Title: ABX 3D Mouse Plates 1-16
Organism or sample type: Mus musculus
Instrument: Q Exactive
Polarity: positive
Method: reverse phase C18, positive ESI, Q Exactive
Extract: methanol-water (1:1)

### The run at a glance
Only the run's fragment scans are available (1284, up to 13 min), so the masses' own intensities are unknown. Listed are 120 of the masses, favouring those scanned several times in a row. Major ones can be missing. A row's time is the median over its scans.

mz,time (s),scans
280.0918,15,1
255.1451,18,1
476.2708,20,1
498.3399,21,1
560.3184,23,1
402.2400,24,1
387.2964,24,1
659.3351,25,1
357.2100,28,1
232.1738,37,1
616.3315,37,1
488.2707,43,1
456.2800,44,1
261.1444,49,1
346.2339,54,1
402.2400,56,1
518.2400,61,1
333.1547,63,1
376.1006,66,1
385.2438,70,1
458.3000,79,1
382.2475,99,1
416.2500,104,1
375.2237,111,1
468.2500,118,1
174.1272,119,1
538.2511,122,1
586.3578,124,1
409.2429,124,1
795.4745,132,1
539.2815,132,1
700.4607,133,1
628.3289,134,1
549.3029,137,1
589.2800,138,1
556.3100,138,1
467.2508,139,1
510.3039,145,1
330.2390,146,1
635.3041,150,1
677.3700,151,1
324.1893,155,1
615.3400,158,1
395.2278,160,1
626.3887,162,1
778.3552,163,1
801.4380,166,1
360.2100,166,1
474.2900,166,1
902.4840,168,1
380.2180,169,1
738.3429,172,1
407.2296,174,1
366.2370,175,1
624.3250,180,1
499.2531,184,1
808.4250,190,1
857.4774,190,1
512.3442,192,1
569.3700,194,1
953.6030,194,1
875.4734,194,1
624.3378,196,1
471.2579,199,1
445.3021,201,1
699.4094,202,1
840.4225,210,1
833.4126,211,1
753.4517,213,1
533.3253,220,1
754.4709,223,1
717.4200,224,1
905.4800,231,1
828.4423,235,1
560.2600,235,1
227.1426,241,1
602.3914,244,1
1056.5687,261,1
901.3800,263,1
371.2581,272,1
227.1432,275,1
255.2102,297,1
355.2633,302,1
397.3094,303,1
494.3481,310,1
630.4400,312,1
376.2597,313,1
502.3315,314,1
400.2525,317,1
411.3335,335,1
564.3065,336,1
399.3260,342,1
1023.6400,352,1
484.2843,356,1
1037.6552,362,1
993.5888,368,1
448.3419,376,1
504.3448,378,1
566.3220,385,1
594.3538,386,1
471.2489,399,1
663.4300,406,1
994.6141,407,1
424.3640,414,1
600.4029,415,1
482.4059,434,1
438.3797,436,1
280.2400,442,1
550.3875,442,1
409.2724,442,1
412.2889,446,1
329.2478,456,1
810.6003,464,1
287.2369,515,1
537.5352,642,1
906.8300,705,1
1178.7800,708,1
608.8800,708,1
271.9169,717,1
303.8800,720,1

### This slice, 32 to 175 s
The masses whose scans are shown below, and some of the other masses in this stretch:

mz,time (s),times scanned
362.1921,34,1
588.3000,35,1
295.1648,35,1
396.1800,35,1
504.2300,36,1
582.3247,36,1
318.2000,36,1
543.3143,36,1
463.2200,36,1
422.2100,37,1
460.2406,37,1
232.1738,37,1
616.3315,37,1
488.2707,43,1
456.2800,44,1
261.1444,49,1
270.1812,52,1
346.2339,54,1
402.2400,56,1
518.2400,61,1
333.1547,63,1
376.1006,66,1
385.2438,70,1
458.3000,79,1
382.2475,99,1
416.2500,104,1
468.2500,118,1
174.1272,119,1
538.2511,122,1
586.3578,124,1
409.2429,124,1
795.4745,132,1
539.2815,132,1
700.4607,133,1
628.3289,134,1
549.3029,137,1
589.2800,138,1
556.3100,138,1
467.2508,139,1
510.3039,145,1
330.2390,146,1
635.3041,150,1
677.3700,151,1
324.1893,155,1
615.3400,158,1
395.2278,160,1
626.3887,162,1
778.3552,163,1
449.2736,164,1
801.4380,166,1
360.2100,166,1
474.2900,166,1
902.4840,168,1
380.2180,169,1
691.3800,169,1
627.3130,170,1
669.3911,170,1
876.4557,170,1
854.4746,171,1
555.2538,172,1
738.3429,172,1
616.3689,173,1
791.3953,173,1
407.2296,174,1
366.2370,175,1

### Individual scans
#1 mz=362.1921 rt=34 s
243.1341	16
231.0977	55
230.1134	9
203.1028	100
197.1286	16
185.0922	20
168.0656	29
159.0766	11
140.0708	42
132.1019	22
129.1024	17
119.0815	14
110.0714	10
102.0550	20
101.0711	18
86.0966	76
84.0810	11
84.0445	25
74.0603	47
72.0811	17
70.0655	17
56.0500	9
Ion C15H28N3O7+, likely [M+H]+ of C15H27N3O7; structure open. Estimated probability 0.98. Class: Polypeptides.
Assigned peaks:
- 243.1341 = C11H19N2O4+
- 231.0977 = C9H15N2O5+
- 230.1134 = C9H16N3O4+
- 203.1028 = C8H15N2O4+
- 197.1286 = C10H17N2O2+
- 185.0922 = C8H13N2O3+
- 168.0656 = C8H10NO3+
- 159.0766 = C6H11N2O3+
- 140.0708 = C7H10NO2+
- 132.1019 = C6H14NO2+
- 119.0815 = C4H11N2O2+
- 110.0714 = C5H8N3+
- 102.0550 = C4H8NO2+
- 101.0711 = C4H9N2O+
- 86.0966 = C5H12N+
- 84.0810 = C5H10N+
- 84.0445 = C4H6NO+
- 74.0603 = C3H8NO+
- 72.0811 = C4H10N+
- 70.0655 = C4H8N+
- 56.0500 = C3H6N+
Candidates for C15H27N3O7 [M+H]+, with the chance of each:
- Thr-Glu-Leu, CC(C)CC(NC(=O)C(CCC(=O)O)NC(=O)C(N)C(C)O)C(=O)O 0.25
- Thr-Glu-Ile, CCC(C)C(NC(=O)C(CCC(=O)O)NC(=O)C(N)C(C)O)C(=O)O 0.09
- other 0.66

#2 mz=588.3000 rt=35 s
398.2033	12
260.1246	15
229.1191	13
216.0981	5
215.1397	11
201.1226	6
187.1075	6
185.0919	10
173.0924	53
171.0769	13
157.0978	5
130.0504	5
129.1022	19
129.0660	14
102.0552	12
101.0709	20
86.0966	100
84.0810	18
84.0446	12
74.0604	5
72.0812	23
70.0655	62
Best ion formula, uncertain: C24H42N7O10+. This ion alone may not settle the call. Estimated probability 0.68.
Assigned peaks:
- 260.1246 = C10H18N3O5+
- 216.0981 = C8H14N3O4+
- 215.1397 = C10H19N2O3+
- 187.1075 = C8H15N2O3+
- 185.0919 = C8H13N2O3+
- 173.0924 = C7H13N2O3+
- 171.0769 = C7H11N2O3+
- 157.0978 = C7H13N2O2+
- 130.0504 = C5H8NO3+
- 129.0660 = C5H9N2O2+
- 102.0552 = C4H8NO2+
- 101.0709 = C4H9N2O+
- 86.0966 = C5H12N+
- 84.0810 = C5H10N+
- 84.0446 = C4H6NO+
- 74.0604 = C3H8NO+
- 72.0812 = C4H10N+
- 70.0655 = C4H8N+

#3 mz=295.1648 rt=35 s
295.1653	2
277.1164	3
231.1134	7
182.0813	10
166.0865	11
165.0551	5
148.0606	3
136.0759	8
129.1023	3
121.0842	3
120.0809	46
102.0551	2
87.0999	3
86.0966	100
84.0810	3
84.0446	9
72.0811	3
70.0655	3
[M+H]+ of C15H22N2O4; a weak lead is H-Leu-Tyr-OH, CC(C)CC(N)C(=O)NC(Cc1ccc(O)cc1)C(=O)O or something close to it. Estimated probability 0.55.
Assigned peaks:
- 295.1653 = C15H23N2O4+ precursor
- 231.1134 = C13H15N2O2+
- 182.0813 = C9H12NO3+
- 166.0865 = C9H12NO2+
- 165.0551 = C9H9O3+
- 136.0759 = C8H10NO+
- 120.0809 = C8H10N+
- 86.0966 = C5H12N+
- 84.0446 = C4H6NO+

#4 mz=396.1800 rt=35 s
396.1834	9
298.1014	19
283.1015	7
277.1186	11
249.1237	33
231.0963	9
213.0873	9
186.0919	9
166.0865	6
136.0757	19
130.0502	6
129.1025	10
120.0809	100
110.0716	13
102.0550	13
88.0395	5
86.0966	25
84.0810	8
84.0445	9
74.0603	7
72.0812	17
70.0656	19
Best ion formula, uncertain: C15H30N3O7S+. This ion alone may not settle the call. Estimated probability 0.59.
Assigned peaks:
- 396.1834 = C15H30N3O7S+ precursor
- 283.1015 = C14H19O4S+
- 277.1186 = C14H17N2O4+
- 249.1237 = C13H17N2O3+
- 231.0963 = C13H15N2S+
- 213.0873 = C9H13N2O4+
- 186.0919 = C12H12NO+
- 166.0865 = C9H12NO2+
- 136.0757 = C8H10NO+
- 130.0502 = C5H8NO3+
- 120.0809 = C8H10N+
- 110.0716 = C5H8N3+
- 102.0550 = C4H8NO2+
- 88.0395 = C3H6NO2+
- 86.0966 = C5H12N+
- 84.0810 = C5H10N+
- 84.0445 = C4H6NO+
- 74.0603 = C3H8NO+
- 72.0812 = C4H10N+
- 70.0656 = C4H8N+

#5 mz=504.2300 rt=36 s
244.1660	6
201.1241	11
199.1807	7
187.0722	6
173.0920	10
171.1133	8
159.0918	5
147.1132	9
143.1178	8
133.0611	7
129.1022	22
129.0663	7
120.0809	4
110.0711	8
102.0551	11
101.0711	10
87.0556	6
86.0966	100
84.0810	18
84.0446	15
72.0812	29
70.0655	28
Best ion formula, uncertain: C20H34N5O10+. Estimated probability 0.75.
Assigned peaks:
- 244.1660 = C11H22N3O3+
- 201.1241 = C9H17N2O3+
- 199.1807 = C11H23N2O+
- 187.0722 = C7H11N2O4+
- 173.0920 = C7H13N2O3+
- 171.1133 = C8H15N2O2+
- 159.0918 = C10H11N2+
- 147.1132 = C6H15N2O2+
- 143.1178 = C7H15N2O+
- 133.0611 = C4H9N2O3+
- 129.0663 = C5H9N2O2+
- 110.0711 = C5H8N3+
- 102.0551 = C4H8NO2+
- 101.0711 = C4H9N2O+
- 87.0556 = C3H7N2O+
- 86.0966 = C5H12N+
- 84.0810 = C5H10N+
- 84.0446 = C4H6NO+
- 72.0812 = C4H10N+
- 70.0655 = C4H8N+

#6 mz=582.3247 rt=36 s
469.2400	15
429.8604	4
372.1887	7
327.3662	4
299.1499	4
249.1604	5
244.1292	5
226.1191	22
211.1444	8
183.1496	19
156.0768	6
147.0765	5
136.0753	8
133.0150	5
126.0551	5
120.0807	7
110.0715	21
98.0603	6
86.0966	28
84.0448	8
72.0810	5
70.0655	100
Ion C26H44N7O8+, likely [M+H]+ of C26H43N7O8; structure open. Estimated probability 0.96.
Assigned peaks:
- 469.2400 = C20H33N6O7+
- 372.1887 = C15H26N5O6+
- 249.1604 = C14H21N2O2+
- 244.1292 = C10H18N3O4+
- 226.1191 = C10H16N3O3+
- 211.1444 = C11H19N2O2+
- 183.1496 = C10H19N2O+
- 156.0768 = C6H10N3O2+
- 147.0765 = C5H11N2O3+
- 136.0753 = C8H10NO+
- 126.0551 = C6H8NO2+
- 120.0807 = C8H10N+
- 110.0715 = C5H8N3+
- 98.0603 = C5H8NO+
- 86.0966 = C5H12N+
- 84.0448 = C4H6NO+
- 72.0810 = C4H10N+
- 70.0655 = C4H8N+

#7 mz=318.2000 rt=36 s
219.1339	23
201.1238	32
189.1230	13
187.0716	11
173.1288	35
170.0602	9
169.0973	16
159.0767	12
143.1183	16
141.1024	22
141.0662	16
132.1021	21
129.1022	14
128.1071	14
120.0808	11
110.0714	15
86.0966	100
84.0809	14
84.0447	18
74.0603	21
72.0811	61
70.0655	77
Fragments with one fitting formula: 132.1021 C6H14NO2+, 120.0808 C8H10N+, 110.0714 C5H8N3+, 86.0966 C5H12N+, 84.0809 C5H10N+, 84.0447 C4H6NO+, 74.0603 C3H8NO+, 72.0811 C4H10N+, 70.0655 C4H8N+.

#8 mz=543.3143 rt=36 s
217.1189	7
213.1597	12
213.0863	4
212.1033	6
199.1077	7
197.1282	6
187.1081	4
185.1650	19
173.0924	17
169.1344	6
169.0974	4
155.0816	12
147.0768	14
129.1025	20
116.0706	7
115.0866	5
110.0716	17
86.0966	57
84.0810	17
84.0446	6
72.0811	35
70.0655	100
Ion C24H43N6O8+, likely [M+H]+ of C24H42N6O8; structure open. Estimated probability 0.88. Class: Polypeptides. This scan alone may not settle the call.
Assigned peaks:
- 217.1189 = C9H17N2O4+
- 213.1597 = C11H21N2O2+
- 212.1033 = C9H14N3O3+
- 199.1077 = C9H15N2O3+
- 197.1282 = C10H17N2O2+
- 187.1081 = C8H15N2O3+
- 185.1650 = C10H21N2O+
- 173.0924 = C7H13N2O3+
- 169.1344 = C9H17N2O+
- 169.0974 = C8H13N2O2+
- 155.0816 = C7H11N2O2+
- 147.0768 = C5H11N2O3+
- 116.0706 = C5H10NO2+
- 115.0866 = C5H11N2O+
- 110.0716 = C5H8N3+
- 86.0966 = C5H12N+
- 84.0810 = C5H10N+
- 84.0446 = C4H6NO+
- 72.0811 = C4H10N+
- 70.0655 = C4H8N+
Candidates for C24H42N6O8 [M+H]+, with the chance of each:
- CCC(C)C(NC(=O)C(NC(=O)C1CCCN1)C(C)C)C(=O)NC(CO)C(=O)NC(CCC(N)=O)C(=O)O (in silico) 0.13
- other 0.87

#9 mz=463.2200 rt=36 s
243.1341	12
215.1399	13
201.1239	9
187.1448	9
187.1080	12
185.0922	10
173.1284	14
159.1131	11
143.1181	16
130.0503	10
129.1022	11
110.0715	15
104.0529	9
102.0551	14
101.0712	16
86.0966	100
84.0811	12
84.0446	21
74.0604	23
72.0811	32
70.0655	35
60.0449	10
Best ion formula, uncertain: C22H31N4O7+. This ion alone may not settle the call. Estimated probability 0.54.
Assigned peaks:
- 243.1341 = C11H19N2O4+
- 215.1399 = C10H19N2O3+
- 201.1239 = C9H17N2O3+
- 187.1448 = C9H19N2O2+
- 187.1080 = C8H15N2O3+
- 185.0922 = C8H13N2O3+
- 173.1284 = C8H17N2O2+
- 159.1131 = C7H15N2O2+
- 143.1181 = C7H15N2O+
- 130.0503 = C5H8NO3+
- 110.0715 = C5H8N3+
- 102.0551 = C4H8NO2+
- 101.0712 = C4H9N2O+
- 86.0966 = C5H12N+
- 84.0811 = C5H10N+
- 84.0446 = C4H6NO+
- 74.0604 = C3H8NO+
- 72.0811 = C4H10N+
- 70.0655 = C4H8N+
- 60.0449 = C2H6NO+

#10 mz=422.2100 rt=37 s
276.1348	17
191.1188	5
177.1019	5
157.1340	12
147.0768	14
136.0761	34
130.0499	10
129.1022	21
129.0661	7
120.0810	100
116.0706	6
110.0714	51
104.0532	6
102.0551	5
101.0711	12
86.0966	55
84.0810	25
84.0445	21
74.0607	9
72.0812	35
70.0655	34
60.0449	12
Fragments with one fitting formula: 157.1340 C8H17N2O+, 147.0768 C5H11N2O3+, 136.0761 C8H10NO+, 130.0499 C5H8NO3+, 129.0661 C5H9N2O2+, 120.0810 C8H10N+, 116.0706 C5H10NO2+, 110.0714 C5H8N3+, 102.0551 C4H8NO2+, 101.0711 C4H9N2O+, 86.0966 C5H12N+, 84.0810 C5H10N+, 84.0445 C4H6NO+, 74.0607 C3H8NO+, 72.0812 C4H10N+, 70.0655 C4H8N+, 60.0449 C2H6NO+. Candidate ion formulas, none certain: C21H32N3O4S+, score 0.08.

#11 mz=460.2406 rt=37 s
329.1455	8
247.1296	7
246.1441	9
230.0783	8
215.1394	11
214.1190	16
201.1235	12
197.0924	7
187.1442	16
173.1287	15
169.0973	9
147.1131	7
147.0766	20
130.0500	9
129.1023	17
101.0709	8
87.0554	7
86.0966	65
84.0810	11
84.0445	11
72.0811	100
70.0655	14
Ion C19H34N5O8+, likely [M+H]+ of C19H33N5O8; structure open. Estimated probability 0.82.
Assigned peaks:
- 329.1455 = C13H21N4O6+
- 247.1296 = C10H19N2O5+
- 230.0783 = C8H12N3O5+
- 215.1394 = C10H19N2O3+
- 214.1190 = C9H16N3O3+
- 201.1235 = C9H17N2O3+
- 197.0924 = C9H13N2O3+
- 187.1442 = C9H19N2O2+
- 173.1287 = C8H17N2O2+
- 169.0973 = C8H13N2O2+
- 147.1131 = C6H15N2O2+
- 147.0766 = C5H11N2O3+
- 130.0500 = C5H8NO3+
- 101.0709 = C4H9N2O+
- 87.0554 = C3H7N2O+
- 86.0966 = C5H12N+
- 84.0810 = C5H10N+
- 84.0445 = C4H6NO+
- 72.0811 = C4H10N+
- 70.0655 = C4H8N+

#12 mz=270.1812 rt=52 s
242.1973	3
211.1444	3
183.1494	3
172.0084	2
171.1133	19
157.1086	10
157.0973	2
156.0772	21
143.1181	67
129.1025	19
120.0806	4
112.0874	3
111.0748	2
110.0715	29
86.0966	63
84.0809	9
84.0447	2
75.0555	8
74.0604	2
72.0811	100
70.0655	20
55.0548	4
Composition C13H24N3O3+; not identified further. This ion alone may not settle the call. Estimated probability 0.97.
Assigned peaks:
- 171.1133 = C8H15N2O2+ (C5H9NO lost)
- 156.0772 = C6H10N3O2+
- 143.1181 = C7H15N2O+
- 110.0715 = C5H8N3+
- 86.0966 = C5H12N+
- 84.0809 = C5H10N+
- 75.0555 = C2H7N2O+
- 72.0811 = C4H10N+
- 70.0655 = C4H8N+
- 55.0548 = C4H7+

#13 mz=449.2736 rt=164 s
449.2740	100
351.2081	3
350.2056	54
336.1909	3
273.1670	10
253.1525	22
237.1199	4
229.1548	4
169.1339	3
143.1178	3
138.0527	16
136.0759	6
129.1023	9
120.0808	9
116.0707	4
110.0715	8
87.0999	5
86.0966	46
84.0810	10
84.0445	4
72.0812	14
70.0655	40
Ion C21H38N4NaO5+, likely [M+Na]+ of C21H38N4O5; structure open. Estimated probability 0.93.
Assigned peaks:
- 449.2740 = C21H38N4NaO5+ precursor
- 350.2056 = C16H29N3NaO4+ (C5H9NO lost)
- 273.1670 = C12H26NaO5+
- 253.1525 = C11H22N2NaO3+
- 237.1199 = C7H17N4O5+
- 229.1548 = C11H21N2O3+
- 169.1339 = C9H17N2O+
- 143.1178 = C7H15N2O+
- 138.0527 = C5H9NNaO2+
- 136.0759 = C8H10NO+
- 120.0808 = C8H10N+
- 116.0707 = C5H10NO2+
- 110.0715 = C5H8N3+
- 86.0966 = C5H12N+
- 84.0810 = C5H10N+
- 84.0445 = C4H6NO+
- 72.0812 = C4H10N+
- 70.0655 = C4H8N+

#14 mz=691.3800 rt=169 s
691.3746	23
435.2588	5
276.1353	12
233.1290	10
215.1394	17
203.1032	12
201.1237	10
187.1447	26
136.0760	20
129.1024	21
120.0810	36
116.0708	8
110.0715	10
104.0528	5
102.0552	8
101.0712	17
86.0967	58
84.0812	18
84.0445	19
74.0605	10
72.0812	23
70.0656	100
Fragments with one fitting formula: 136.0760 C8H10NO+, 120.0810 C8H10N+, 116.0708 C5H10NO2+, 110.0715 C5H8N3+, 102.0552 C4H8NO2+, 101.0712 C4H9N2O+, 86.0967 C5H12N+, 84.0812 C5H10N+, 84.0445 C4H6NO+, 74.0605 C3H8NO+, 72.0812 C4H10N+, 70.0656 C4H8N+. Candidate ion formulas, none certain: C36H55N2O11+, score 0.26.

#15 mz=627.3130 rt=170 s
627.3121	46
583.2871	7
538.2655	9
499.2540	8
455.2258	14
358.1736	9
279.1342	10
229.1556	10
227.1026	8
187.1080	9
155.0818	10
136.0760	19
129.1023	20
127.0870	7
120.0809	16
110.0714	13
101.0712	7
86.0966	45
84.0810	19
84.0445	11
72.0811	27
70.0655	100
Ion C29H44N6NaO8+, likely [M+Na]+ of C29H44N6O8; structure open. This ion alone may not settle the call. Estimated probability 0.72.
Assigned peaks:
- 627.3121 = C29H44N6NaO8+ precursor
- 229.1556 = C11H21N2O3+
- 187.1080 = C8H15N2O3+
- 155.0818 = C7H11N2O2+
- 136.0760 = C8H10NO+
- 127.0870 = C6H11N2O+
- 120.0809 = C8H10N+
- 110.0714 = C5H8N3+
- 101.0712 = C4H9N2O+
- 86.0966 = C5H12N+
- 84.0810 = C5H10N+
- 84.0445 = C4H6NO+
- 72.0811 = C4H10N+
- 70.0655 = C4H8N+

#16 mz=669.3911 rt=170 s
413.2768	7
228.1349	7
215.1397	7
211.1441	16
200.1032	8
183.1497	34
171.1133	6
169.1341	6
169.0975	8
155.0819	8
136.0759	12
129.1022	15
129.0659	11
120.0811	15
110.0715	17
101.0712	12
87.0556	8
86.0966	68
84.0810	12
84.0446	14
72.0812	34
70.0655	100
Fragments with one fitting formula: 171.1133 C8H15N2O2+, 169.1341 C9H17N2O+, 169.0975 C8H13N2O2+, 155.0819 C7H11N2O2+, 136.0759 C8H10NO+, 129.0659 C5H9N2O2+, 120.0811 C8H10N+, 110.0715 C5H8N3+, 101.0712 C4H9N2O+, 87.0556 C3H7N2O+, 86.0966 C5H12N+, 84.0810 C5H10N+, 84.0446 C4H6NO+, 72.0812 C4H10N+, 70.0655 C4H8N+.

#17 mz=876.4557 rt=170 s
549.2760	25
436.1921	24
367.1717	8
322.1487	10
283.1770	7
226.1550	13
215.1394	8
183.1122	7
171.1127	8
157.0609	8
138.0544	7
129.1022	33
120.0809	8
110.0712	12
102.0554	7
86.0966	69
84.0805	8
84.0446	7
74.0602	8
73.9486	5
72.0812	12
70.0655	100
Ion C37H63N11NaO12+, likely [M+Na]+ of C37H63N11O12; structure open. This ion alone may not settle the call. Estimated probability 0.83.
Assigned peaks:
- 283.1770 = C13H23N4O3+
- 226.1550 = C11H20N3O2+
- 215.1394 = C10H19N2O3+
- 183.1122 = C9H15N2O2+
- 171.1127 = C8H15N2O2+
- 157.0609 = C6H9N2O3+
- 138.0544 = C7H8NO2+
- 120.0809 = C8H10N+
- 110.0712 = C5H8N3+
- 102.0554 = C4H8NO2+
- 86.0966 = C5H12N+
- 84.0805 = C5H10N+
- 84.0446 = C4H6NO+
- 74.0602 = C3H8NO+
- 72.0812 = C4H10N+
- 70.0655 = C4H8N+

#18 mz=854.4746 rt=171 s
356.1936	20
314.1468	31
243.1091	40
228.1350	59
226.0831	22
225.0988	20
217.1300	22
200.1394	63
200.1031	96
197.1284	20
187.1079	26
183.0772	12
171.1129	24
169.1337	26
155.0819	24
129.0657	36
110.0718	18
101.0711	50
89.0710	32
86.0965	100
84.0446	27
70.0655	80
Elutes with scan 17, and the two masses fit one molecule, C37H63N11O12, as [M+Na]+ there and [M+H]+ here. That would make the ion C37H64N11O12+.
Assigned peaks:
- 243.1091 = C9H15N4O4+
- 228.1350 = C10H18N3O3+
- 225.0988 = C9H13N4O3+
- 217.1300 = C8H17N4O3+
- 200.1394 = C9H18N3O2+
- 200.1031 = C8H14N3O3+
- 197.1284 = C10H17N2O2+
- 187.1079 = C8H15N2O3+
- 183.0772 = C8H11N2O3+
- 171.1129 = C8H15N2O2+
- 169.1337 = C9H17N2O+
- 155.0819 = C7H11N2O2+
- 129.0657 = C5H9N2O2+
- 110.0718 = C5H8N3+
- 101.0711 = C4H9N2O+
- 89.0710 = C3H9N2O+
- 86.0965 = C5H12N+
- 84.0446 = C4H6NO+
- 70.0655 = C4H8N+

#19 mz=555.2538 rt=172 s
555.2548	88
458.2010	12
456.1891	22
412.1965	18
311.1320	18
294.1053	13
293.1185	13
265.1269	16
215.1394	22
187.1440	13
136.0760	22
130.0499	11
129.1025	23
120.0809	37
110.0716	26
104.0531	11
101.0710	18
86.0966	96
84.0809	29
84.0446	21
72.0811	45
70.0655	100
Fragments with one fitting formula: 136.0760 C8H10NO+, 130.0499 C5H8NO3+, 120.0809 C8H10N+, 110.0716 C5H8N3+, 101.0710 C4H9N2O+, 86.0966 C5H12N+, 84.0809 C5H10N+, 84.0446 C4H6NO+, 72.0811 C4H10N+, 70.0655 C4H8N+.

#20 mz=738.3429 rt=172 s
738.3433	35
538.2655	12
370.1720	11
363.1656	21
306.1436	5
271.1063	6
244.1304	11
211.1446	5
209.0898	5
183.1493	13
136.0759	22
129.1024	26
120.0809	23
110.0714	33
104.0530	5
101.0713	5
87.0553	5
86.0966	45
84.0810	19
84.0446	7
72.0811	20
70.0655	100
Best ion formula, uncertain: C34H49N7NaO10+. This ion alone may not settle the call. Estimated probability 0.84.
Assigned peaks:
- 738.3433 = C34H49N7NaO10+ precursor
- 271.1063 = C13H16N2NaO3+
- 211.1446 = C11H19N2O2+
- 209.0898 = C8H14N2NaO3+
- 183.1493 = C10H19N2O+
- 136.0759 = C8H10NO+
- 120.0809 = C8H10N+
- 110.0714 = C5H8N3+
- 101.0713 = C4H9N2O+
- 87.0553 = C3H7N2O+
- 86.0966 = C5H12N+
- 84.0810 = C5H10N+
- 84.0446 = C4H6NO+
- 72.0811 = C4H10N+
- 70.0655 = C4H8N+

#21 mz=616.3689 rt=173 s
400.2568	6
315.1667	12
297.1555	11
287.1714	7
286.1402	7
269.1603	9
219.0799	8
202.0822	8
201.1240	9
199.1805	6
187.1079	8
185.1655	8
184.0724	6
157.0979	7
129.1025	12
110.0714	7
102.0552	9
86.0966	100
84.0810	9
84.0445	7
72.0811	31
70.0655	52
Best ion formula, uncertain: C27H50N7O9+. This ion alone may not settle the call. Estimated probability 0.65.
Assigned peaks:
- 400.2568 = C18H34N5O5+
- 287.1714 = C12H23N4O4+
- 286.1402 = C12H20N3O5+
- 219.0799 = C16H11O+
- 202.0822 = C7H12N3O4+
- 201.1240 = C9H17N2O3+
- 199.1805 = C11H23N2O+
- 187.1079 = C8H15N2O3+
- 185.1655 = C10H21N2O+
- 157.0979 = C7H13N2O2+
- 110.0714 = C5H8N3+
- 102.0552 = C4H8NO2+
- 86.0966 = C5H12N+
- 84.0810 = C5H10N+
- 84.0445 = C4H6NO+
- 72.0811 = C4H10N+
- 70.0655 = C4H8N+

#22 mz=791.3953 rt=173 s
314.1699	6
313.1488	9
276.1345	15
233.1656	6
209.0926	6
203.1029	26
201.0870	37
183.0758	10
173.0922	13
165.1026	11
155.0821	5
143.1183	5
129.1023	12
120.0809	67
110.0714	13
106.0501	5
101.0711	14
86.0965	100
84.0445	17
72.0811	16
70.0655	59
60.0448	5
Best ion formula, uncertain: C36H55N8O12+. This scan alone may not settle the call. Estimated probability 0.60.
Assigned peaks:
- 313.1488 = C12H25O9+
- 276.1345 = C14H18N3O3+
- 233.1656 = C14H21N2O+
- 209.0926 = C10H13N2O3+
- 203.1029 = C8H15N2O4+
- 201.0870 = C8H13N2O4+
- 183.0758 = C8H11N2O3+
- 173.0922 = C7H13N2O3+
- 165.1026 = C9H13N2O+
- 155.0821 = C7H11N2O2+
- 143.1183 = C7H15N2O+
- 120.0809 = C8H10N+
- 110.0714 = C5H8N3+
- 106.0501 = C3H8NO3+
- 101.0711 = C4H9N2O+
- 86.0965 = C5H12N+
- 84.0445 = C4H6NO+
- 72.0811 = C4H10N+
- 70.0655 = C4H8N+
- 60.0448 = C2H6NO+

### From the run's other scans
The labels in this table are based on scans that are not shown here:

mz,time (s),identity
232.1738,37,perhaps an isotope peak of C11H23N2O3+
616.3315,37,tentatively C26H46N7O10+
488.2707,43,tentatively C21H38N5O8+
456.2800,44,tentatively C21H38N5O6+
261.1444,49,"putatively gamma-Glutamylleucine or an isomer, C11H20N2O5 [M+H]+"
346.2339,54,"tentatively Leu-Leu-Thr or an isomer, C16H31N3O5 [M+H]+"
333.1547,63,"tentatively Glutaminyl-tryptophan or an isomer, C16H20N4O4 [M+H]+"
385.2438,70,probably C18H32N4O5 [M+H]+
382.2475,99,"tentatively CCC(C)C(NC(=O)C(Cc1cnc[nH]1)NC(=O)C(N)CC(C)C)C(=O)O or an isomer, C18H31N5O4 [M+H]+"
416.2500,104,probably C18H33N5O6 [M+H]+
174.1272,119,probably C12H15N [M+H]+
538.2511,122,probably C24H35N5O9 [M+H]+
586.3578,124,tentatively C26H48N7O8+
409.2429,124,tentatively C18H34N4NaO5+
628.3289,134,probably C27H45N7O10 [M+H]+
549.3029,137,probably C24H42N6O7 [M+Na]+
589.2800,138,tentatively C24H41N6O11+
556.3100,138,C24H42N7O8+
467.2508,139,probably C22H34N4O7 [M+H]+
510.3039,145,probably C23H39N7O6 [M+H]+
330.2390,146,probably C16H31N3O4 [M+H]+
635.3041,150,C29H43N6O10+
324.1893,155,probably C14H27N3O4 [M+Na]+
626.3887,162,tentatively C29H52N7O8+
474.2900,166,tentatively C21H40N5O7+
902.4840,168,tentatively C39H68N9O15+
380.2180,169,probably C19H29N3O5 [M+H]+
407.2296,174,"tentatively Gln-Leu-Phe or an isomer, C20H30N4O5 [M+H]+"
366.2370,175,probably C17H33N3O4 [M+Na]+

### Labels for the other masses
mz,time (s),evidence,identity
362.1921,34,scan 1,probably C15H27N3O7 [M+H]+
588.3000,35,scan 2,tentatively C24H42N7O10+
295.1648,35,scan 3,"tentatively H-Leu-Tyr-OH or an isomer, C15H22N2O4 [M+H]+"
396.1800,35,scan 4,tentatively C15H30N3O7S+
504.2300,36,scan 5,tentatively C20H34N5O10+
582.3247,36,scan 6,probably C26H43N7O8 [M+H]+
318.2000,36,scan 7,no label
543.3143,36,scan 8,probably C24H42N6O8 [M+H]+
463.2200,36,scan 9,tentatively C22H31N4O7+
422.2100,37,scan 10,no label
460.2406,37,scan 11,probably C19H33N5O8 [M+H]+
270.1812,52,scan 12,probably C13H24N3O3+
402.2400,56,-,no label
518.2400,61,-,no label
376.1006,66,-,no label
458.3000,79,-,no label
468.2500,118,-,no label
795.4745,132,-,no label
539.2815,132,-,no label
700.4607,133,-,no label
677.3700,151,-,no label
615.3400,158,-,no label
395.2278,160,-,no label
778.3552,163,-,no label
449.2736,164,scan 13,probably C21H38N4O5 [M+Na]+
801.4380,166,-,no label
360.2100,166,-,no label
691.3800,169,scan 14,no label
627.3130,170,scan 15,probably C29H44N6O8 [M+Na]+
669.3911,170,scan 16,no label
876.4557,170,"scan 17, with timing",probably [M+Na]+ of the molecule that gives 854.4746 (C37H63N11O12)
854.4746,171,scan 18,probably C37H63N11O12 [M+H]+
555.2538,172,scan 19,no label
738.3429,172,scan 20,tentatively C34H49N7NaO10+
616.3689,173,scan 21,tentatively C27H50N7O9+
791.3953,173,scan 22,tentatively C36H55N8O12+

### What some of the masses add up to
- At 171 s, 2 masses probably come from one molecule, C37H63N11O12: 854.4746 [M+H]+ and 876.4557 [M+Na]+.